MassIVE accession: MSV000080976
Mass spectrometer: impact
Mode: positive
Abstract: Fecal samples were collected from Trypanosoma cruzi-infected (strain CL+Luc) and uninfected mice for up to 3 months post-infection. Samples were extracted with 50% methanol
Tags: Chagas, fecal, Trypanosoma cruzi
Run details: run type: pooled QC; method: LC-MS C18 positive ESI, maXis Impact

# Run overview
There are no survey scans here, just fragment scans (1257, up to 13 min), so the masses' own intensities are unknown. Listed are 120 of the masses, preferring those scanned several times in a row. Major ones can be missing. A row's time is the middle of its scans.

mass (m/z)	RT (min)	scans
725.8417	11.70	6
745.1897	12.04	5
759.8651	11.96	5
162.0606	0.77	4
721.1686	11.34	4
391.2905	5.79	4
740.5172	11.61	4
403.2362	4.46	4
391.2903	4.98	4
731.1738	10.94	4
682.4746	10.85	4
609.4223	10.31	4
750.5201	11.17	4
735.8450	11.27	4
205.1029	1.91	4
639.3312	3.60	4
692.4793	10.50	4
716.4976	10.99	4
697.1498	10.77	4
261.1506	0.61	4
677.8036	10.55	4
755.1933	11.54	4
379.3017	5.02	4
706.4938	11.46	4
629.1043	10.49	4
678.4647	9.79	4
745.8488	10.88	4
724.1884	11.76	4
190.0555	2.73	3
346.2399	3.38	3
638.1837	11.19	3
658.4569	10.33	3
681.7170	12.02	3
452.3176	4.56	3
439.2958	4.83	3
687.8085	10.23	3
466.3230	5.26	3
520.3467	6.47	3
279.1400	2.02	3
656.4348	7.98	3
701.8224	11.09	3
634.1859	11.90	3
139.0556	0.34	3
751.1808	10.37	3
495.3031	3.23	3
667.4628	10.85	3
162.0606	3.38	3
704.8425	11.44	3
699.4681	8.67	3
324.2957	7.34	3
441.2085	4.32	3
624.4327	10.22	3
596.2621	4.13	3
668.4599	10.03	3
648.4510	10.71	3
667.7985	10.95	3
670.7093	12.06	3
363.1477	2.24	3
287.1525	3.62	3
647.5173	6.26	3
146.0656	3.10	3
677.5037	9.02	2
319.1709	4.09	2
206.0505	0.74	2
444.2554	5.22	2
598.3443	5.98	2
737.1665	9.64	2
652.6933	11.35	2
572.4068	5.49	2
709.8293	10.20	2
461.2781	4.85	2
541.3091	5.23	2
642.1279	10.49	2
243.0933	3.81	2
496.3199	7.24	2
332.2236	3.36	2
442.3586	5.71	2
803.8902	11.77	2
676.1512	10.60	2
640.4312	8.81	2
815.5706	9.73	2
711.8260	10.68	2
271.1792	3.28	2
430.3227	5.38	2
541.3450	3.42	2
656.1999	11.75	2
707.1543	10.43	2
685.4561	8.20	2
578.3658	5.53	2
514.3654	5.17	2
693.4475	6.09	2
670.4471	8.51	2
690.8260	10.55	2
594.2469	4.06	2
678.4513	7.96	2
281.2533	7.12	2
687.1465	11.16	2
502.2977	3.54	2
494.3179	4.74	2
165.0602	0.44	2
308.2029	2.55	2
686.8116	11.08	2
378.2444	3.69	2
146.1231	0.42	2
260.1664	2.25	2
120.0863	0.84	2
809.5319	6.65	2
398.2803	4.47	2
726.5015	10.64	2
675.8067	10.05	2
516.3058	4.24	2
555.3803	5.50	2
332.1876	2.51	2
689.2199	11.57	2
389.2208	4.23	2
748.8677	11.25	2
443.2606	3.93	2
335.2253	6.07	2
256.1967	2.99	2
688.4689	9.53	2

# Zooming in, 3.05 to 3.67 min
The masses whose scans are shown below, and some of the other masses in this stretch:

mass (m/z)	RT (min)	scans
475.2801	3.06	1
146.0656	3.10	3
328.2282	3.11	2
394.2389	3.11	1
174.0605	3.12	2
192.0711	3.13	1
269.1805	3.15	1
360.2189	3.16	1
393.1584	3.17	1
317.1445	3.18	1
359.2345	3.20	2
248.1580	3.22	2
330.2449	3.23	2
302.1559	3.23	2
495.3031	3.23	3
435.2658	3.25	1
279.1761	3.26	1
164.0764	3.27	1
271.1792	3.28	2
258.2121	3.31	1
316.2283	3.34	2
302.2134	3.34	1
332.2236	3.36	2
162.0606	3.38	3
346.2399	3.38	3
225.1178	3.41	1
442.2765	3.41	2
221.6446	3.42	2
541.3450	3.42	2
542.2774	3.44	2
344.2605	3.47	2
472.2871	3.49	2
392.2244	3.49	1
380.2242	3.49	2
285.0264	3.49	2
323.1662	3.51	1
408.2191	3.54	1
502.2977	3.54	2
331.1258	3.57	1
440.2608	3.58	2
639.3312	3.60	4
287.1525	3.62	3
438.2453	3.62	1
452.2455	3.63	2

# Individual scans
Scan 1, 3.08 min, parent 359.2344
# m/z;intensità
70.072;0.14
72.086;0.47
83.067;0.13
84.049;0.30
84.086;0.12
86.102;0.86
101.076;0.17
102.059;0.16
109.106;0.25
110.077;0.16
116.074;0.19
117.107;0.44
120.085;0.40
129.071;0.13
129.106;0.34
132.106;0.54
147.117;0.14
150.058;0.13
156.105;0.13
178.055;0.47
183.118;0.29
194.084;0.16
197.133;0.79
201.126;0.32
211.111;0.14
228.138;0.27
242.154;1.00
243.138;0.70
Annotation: Ion formula probably C16H31N4O5+. This scan alone may not settle the call. Some main peaks are unassigned, so the spectrum may be mixed.

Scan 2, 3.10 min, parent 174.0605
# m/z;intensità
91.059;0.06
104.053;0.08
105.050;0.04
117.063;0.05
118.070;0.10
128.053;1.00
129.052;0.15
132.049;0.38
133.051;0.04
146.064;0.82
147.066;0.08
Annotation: Ion formula probably C7H12NO2S+. Confidence 0.51.
Peak assignments: 91.059: C4H11S+; 104.053: C4H10NS+; 118.070: C5H12NS+; 128.053: C6H10NS+; 132.049: C5H10NOS+; 146.064: C6H12NOS+
Ranked candidates for C7H13NO3S [M+H-H2O]+: N-acetyl-dl-methionine, CSCCC(NC(C)=O)C(=O)O 21%; other 79%

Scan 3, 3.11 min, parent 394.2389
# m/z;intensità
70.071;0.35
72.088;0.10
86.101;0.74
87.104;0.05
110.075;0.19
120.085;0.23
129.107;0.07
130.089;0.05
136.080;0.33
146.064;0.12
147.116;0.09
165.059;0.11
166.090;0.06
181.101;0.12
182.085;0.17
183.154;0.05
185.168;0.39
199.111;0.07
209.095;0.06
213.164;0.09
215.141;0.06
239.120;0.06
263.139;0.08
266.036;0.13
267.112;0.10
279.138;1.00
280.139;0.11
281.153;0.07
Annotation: Ion formula probably C20H32N3O5+. This scan alone may not settle the call. Some main peaks are unassigned, so the spectrum may be mixed.

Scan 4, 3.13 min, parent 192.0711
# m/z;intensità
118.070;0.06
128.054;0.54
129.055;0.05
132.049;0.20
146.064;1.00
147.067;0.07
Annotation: Tentatively N-acetyl-dl-methionine, CSCCC(NC(C)=O)C(=O)O (C7H13NO3S, [M+H]+). Confidence 0.52. Class: Carboxylic acids and derivatives.
Peak assignments: 118.070: C5H12NS+; 128.054: C6H10NS+; 132.049: C5H10NOS+; 146.064: C6H12NOS+
Ranked candidates for C7H13NO3S [M+H]+: N-acetyl-dl-methionine, CSCCC(NC(C)=O)C(=O)O 52%; CC(=O)CNC(CCS)C(=O)O 5%; other 43%

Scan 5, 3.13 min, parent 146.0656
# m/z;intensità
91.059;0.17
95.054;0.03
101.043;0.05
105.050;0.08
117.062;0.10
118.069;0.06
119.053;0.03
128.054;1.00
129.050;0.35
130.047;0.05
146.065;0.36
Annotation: Ion formula probably C6H12NOS+. May be an in-source fragment. Confidence 0.88.
Peak assignments: 91.059: C4H11S+; 101.043: C5H9S+; 118.069: C5H12NS+; 128.054: C6H10NS+; 146.065: C6H12NOS+ precursor

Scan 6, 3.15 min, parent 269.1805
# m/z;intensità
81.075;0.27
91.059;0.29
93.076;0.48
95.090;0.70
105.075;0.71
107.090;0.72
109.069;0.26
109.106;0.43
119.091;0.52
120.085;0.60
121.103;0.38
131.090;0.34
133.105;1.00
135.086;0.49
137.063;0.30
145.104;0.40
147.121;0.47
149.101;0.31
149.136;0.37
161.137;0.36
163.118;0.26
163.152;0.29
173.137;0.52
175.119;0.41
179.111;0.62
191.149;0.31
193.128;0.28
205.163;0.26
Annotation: Mass differences fit CH2O2 + H2O to 205.163.

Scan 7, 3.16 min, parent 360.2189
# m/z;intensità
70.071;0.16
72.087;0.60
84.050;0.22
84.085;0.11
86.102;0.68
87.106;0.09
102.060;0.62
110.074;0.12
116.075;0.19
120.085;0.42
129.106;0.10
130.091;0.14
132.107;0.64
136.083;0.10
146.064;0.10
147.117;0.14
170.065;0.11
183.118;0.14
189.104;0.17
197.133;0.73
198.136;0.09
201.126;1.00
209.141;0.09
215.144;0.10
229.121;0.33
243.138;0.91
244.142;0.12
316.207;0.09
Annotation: Ion C16H30N3O6+, likely [M+H]+ of C16H29N3O6; structure open.

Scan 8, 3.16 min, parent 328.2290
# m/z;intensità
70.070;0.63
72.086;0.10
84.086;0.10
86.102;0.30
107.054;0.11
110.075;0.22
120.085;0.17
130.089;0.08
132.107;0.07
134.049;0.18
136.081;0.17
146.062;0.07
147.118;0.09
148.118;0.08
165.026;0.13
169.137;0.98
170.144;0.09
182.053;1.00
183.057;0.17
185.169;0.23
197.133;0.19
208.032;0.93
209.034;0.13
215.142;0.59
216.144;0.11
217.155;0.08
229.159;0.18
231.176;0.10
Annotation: Ion formula probably C21H30NO2+. The call may need more than this one scan. Some main peaks are unassigned, so the spectrum may be mixed.

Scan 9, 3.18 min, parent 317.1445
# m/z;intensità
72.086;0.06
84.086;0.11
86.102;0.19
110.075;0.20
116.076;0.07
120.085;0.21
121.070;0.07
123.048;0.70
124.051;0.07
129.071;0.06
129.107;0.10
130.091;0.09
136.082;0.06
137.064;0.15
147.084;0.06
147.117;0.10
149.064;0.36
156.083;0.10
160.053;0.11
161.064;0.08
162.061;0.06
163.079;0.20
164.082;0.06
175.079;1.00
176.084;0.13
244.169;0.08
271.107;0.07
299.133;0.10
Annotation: Unknown.

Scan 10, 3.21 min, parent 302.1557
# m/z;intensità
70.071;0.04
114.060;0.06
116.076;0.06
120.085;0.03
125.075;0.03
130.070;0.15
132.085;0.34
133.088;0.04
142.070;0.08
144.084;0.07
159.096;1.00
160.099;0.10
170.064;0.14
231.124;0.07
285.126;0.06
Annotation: Tentative formulas, best first: C13H24N3O3S+ 0.86. The first would be C13H23N3O3S as [M+H]+. Under C13H24N3O3S+: fragments: 285.126 C13H21N2O3S+, 170.064 C8H12NOS+, 159.096 C7H15N2S+, 144.084 C7H14NS+, 142.070 C7H12NS+, 132.085 C6H14NS+, 130.070 C6H12NS+.

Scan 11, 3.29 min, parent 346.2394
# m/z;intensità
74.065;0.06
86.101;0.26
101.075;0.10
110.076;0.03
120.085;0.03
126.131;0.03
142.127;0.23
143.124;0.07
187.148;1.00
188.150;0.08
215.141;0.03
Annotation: Ion formula probably C21H32NO3+. This scan alone may not settle the call. Confidence 0.77.
Peak assignments: 187.148: C14H19+

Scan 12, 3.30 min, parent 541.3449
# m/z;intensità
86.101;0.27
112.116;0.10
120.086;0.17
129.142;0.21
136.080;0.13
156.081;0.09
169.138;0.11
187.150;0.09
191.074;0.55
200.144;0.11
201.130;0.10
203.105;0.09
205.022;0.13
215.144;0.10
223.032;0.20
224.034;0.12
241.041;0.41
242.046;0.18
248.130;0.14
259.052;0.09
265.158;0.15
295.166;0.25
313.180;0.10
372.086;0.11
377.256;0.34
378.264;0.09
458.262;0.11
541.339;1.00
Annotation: Ion formula probably C30H45N4O5+. Confidence 0.65.
Peak assignments: 156.081: C11H10N+; 187.150: C14H19+; 200.144: C14H18N+; 201.130: C14H17O+; 203.105: C8H15N2O4+; 215.144: C15H19O+; 248.130: C14H18NO3+; 295.166: C15H23N2O4+; 377.256: C20H33N4O3+; 378.264: C22H36NO4+; 541.339: C30H45N4O5+ precursor

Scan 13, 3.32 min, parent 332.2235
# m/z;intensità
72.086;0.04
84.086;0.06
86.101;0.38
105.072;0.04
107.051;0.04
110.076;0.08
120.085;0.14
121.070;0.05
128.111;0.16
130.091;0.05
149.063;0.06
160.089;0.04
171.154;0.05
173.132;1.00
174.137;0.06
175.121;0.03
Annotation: Ion formula probably C15H30N3O5+. Confidence 0.68.
Peak assignments: 173.132: C13H17+
Ranked candidates for C15H29N3O5 [M+H]+: Ser-Leu-Leu, CC(C)CC(NC(=O)C(CC(C)C)NC(=O)C(N)CO)C(=O)O 15%; Ser-Ile-Ile, CCC(C)C(NC(=O)C(NC(=O)C(N)CO)C(C)CC)C(=O)O 4%; Thr-Val-Leu, CC(C)CC(NC(=O)C(NC(=O)C(N)C(C)O)C(C)C)C(=O)O 4%; Ser-Ile-Leu, CCC(C)C(NC(=O)C(N)CO)C(=O)NC(CC(C)C)C(=O)O 4%; Ser-Leu-Ile, CCC(C)C(NC(=O)C(CC(C)C)NC(=O)C(N)CO)C(=O)O 3%; other 70%

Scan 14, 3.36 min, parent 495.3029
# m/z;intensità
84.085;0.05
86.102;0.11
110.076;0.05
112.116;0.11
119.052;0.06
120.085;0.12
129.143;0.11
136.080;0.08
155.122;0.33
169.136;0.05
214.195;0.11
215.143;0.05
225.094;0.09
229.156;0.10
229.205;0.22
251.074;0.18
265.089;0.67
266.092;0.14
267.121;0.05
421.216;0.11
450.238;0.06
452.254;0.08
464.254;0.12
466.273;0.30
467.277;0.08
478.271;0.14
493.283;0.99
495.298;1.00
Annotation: Ion formula probably C28H39N4O4+. This scan alone may not settle the call. Confidence 0.57.
Peak assignments: 169.136: C9H17N2O+; 225.094: C15H13O2+; 229.156: C11H21N2O3+; 265.089: C17H13O3+; 421.216: C25H29N2O4+; 450.238: C26H32N3O4+; 452.254: C26H34N3O4+; 464.254: C27H34N3O4+; 466.273: C27H36N3O4+; 478.271: C28H36N3O4+; 495.298: C28H39N4O4+ precursor

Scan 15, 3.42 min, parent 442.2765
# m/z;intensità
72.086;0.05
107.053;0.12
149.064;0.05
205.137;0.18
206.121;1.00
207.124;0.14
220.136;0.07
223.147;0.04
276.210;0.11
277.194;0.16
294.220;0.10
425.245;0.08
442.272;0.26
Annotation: Ion formula probably C25H36N3O4+. This scan alone may not settle the call. Some main peaks are unassigned, so the spectrum may be mixed.

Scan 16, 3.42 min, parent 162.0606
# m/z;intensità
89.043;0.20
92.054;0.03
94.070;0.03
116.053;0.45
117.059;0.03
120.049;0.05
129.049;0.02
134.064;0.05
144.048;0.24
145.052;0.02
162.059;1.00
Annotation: Ion C6H12NO2S+, likely [M+H]+ of C6H11NO2S; structure open. Confidence 0.85.
Peak assignments: 89.043: C4H9S+; 92.054: C3H10NS+; 116.053: C5H10NS+; 120.049: C4H10NOS+; 134.064: C5H12NOS+; 144.048: C6H10NOS+; 162.059: C6H12NO2S+ precursor

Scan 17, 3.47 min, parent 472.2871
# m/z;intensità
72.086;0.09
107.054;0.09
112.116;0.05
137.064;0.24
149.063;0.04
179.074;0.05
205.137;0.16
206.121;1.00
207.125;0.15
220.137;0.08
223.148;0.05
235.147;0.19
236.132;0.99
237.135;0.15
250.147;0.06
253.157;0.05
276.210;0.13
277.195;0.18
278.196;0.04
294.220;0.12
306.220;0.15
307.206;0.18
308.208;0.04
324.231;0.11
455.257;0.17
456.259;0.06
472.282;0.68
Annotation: Ion formula probably C26H38N3O5+. This scan alone may not settle the call. Confidence 0.58.
Peak assignments: 220.137: C13H18NO2+; 223.148: C17H19+; 235.147: C13H19N2O2+; 250.147: C14H20NO3+; 253.157: C13H21N2O3+; 294.220: C16H28N3O2+; 306.220: C17H28N3O2+; 455.257: C26H35N2O5+; 472.282: C26H38N3O5+ precursor

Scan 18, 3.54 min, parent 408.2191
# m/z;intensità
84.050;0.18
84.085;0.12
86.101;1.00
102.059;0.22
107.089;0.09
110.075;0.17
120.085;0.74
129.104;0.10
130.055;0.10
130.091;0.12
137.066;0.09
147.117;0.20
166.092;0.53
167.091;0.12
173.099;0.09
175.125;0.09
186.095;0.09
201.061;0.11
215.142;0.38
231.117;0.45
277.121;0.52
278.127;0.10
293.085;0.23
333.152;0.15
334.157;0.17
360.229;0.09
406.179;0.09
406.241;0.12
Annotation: Ion formula probably C20H30N3O6+. This scan alone may not settle the call. Some main peaks are unassigned, so the spectrum may be mixed.

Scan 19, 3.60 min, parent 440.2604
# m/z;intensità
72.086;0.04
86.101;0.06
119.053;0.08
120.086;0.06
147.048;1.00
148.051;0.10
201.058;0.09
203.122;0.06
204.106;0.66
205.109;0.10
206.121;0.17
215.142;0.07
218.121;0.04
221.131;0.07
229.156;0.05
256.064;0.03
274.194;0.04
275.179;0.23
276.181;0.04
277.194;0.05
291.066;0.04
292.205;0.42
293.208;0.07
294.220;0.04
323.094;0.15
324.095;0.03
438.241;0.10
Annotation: Ion formula probably C25H34N3O4+. This scan alone may not settle the call. Some main peaks are unassigned, so the spectrum may be mixed.

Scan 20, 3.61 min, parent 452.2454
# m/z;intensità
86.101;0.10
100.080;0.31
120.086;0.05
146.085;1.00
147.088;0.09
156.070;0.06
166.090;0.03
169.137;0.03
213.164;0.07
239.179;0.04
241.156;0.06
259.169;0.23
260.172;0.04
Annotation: Ion C22H34N3O7+, likely [M+H]+ of C22H33N3O7; structure open. Confidence 0.88.
Peak assignments: 213.164: C16H21+; 239.179: C13H23N2O2+; 241.156: C12H21N2O3+

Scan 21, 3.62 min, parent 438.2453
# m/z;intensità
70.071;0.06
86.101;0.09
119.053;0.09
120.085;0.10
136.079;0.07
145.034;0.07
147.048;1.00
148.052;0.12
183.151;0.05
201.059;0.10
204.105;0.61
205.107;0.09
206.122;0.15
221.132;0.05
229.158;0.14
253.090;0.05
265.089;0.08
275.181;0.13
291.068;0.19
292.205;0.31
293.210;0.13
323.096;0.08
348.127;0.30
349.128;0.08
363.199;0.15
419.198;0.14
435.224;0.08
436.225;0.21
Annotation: Ion formula probably C25H32N3O4+. This scan alone may not settle the call. Some main peaks are unassigned, so the spectrum may be mixed.

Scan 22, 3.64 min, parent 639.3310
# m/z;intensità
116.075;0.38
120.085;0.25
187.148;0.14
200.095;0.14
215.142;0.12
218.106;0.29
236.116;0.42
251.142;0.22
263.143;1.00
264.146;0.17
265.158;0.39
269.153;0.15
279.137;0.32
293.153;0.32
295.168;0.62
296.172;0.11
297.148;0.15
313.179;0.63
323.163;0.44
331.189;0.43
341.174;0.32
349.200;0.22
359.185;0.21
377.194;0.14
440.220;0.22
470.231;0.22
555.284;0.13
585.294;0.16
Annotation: Ion C30H47N4O11+, likely [M+H]+ of C30H46N4O11; structure open. This scan alone may not settle the call. Confidence 0.72.
Peak assignments: 187.148: C14H19+; 200.095: C9H14NO4+; 251.142: C13H19N2O3+; 279.137: C14H19N2O4+; 377.194: C16H29N2O8+; 585.294: C30H41N4O8+
Ranked candidates for C30H46N4O11 [M+H]+: CC(C)CC(NC(=O)C(NCC(=O)C(O)C(O)C(O)CO)C(C)O)C(=O)NC(Cc1ccccc1)C(=O)N1CCCC1C(=O)O (in silico) 7%; CCC(C)C(NC(=O)C(NCC(=O)C(O)C(O)C(O)CO)C(C)O)C(=O)NC(Cc1ccccc1)C(=O)N1CCCC1C(=O)O (in silico) 6%; other 87%

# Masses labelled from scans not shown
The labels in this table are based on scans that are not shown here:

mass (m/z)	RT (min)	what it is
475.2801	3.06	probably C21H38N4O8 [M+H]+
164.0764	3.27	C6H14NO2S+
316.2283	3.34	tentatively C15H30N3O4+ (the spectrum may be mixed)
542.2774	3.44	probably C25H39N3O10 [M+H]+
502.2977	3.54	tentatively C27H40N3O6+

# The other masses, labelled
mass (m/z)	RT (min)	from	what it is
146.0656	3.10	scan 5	tentatively C6H12NOS+
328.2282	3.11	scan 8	tentatively C21H30NO2+ (the spectrum may be mixed)
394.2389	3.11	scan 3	tentatively C20H32N3O5+ (the spectrum may be mixed)
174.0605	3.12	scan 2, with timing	probably [M+H-H2O]+ of the molecule that gives 192.0711 (tentatively N-acetyl-dl-methionine)
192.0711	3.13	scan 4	tentatively N-acetyl-dl-methionine, C7H13NO3S [M+H]+
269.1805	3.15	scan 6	not assigned
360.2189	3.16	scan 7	probably C16H29N3O6 [M+H]+
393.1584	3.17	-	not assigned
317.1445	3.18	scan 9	not assigned
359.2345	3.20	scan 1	tentatively C16H31N4O5+ (the spectrum may be mixed)
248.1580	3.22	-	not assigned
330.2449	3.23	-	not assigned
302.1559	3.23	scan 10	not assigned
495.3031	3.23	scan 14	tentatively C28H39N4O4+
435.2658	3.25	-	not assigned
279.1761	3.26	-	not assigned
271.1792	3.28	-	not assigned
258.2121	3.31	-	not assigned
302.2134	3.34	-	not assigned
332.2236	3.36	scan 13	tentatively C15H30N3O5+
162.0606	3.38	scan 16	probably C6H11NO2S [M+H]+
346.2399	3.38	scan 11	tentatively C21H32NO3+
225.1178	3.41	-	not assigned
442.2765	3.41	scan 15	tentatively C25H36N3O4+ (the spectrum may be mixed)
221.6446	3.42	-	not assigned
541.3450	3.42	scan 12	tentatively C30H45N4O5+
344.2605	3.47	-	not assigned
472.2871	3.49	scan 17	tentatively C26H38N3O5+
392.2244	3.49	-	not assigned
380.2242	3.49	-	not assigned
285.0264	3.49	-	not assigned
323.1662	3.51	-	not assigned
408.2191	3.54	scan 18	tentatively C20H30N3O6+ (the spectrum may be mixed)
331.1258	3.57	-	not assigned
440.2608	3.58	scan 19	tentatively C25H34N3O4+ (the spectrum may be mixed)
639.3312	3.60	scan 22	probably C30H46N4O11 [M+H]+
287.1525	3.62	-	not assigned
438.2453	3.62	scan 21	tentatively C25H32N3O4+ (the spectrum may be mixed)
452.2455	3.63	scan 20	probably C22H33N3O7 [M+H]+

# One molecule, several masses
- At 3.13 min, 2 masses probably come from one molecule, tentatively N-acetyl-dl-methionine (C7H13NO3S): 192.0711 [M+H]+ and 174.0605 [M+H-H2O]+.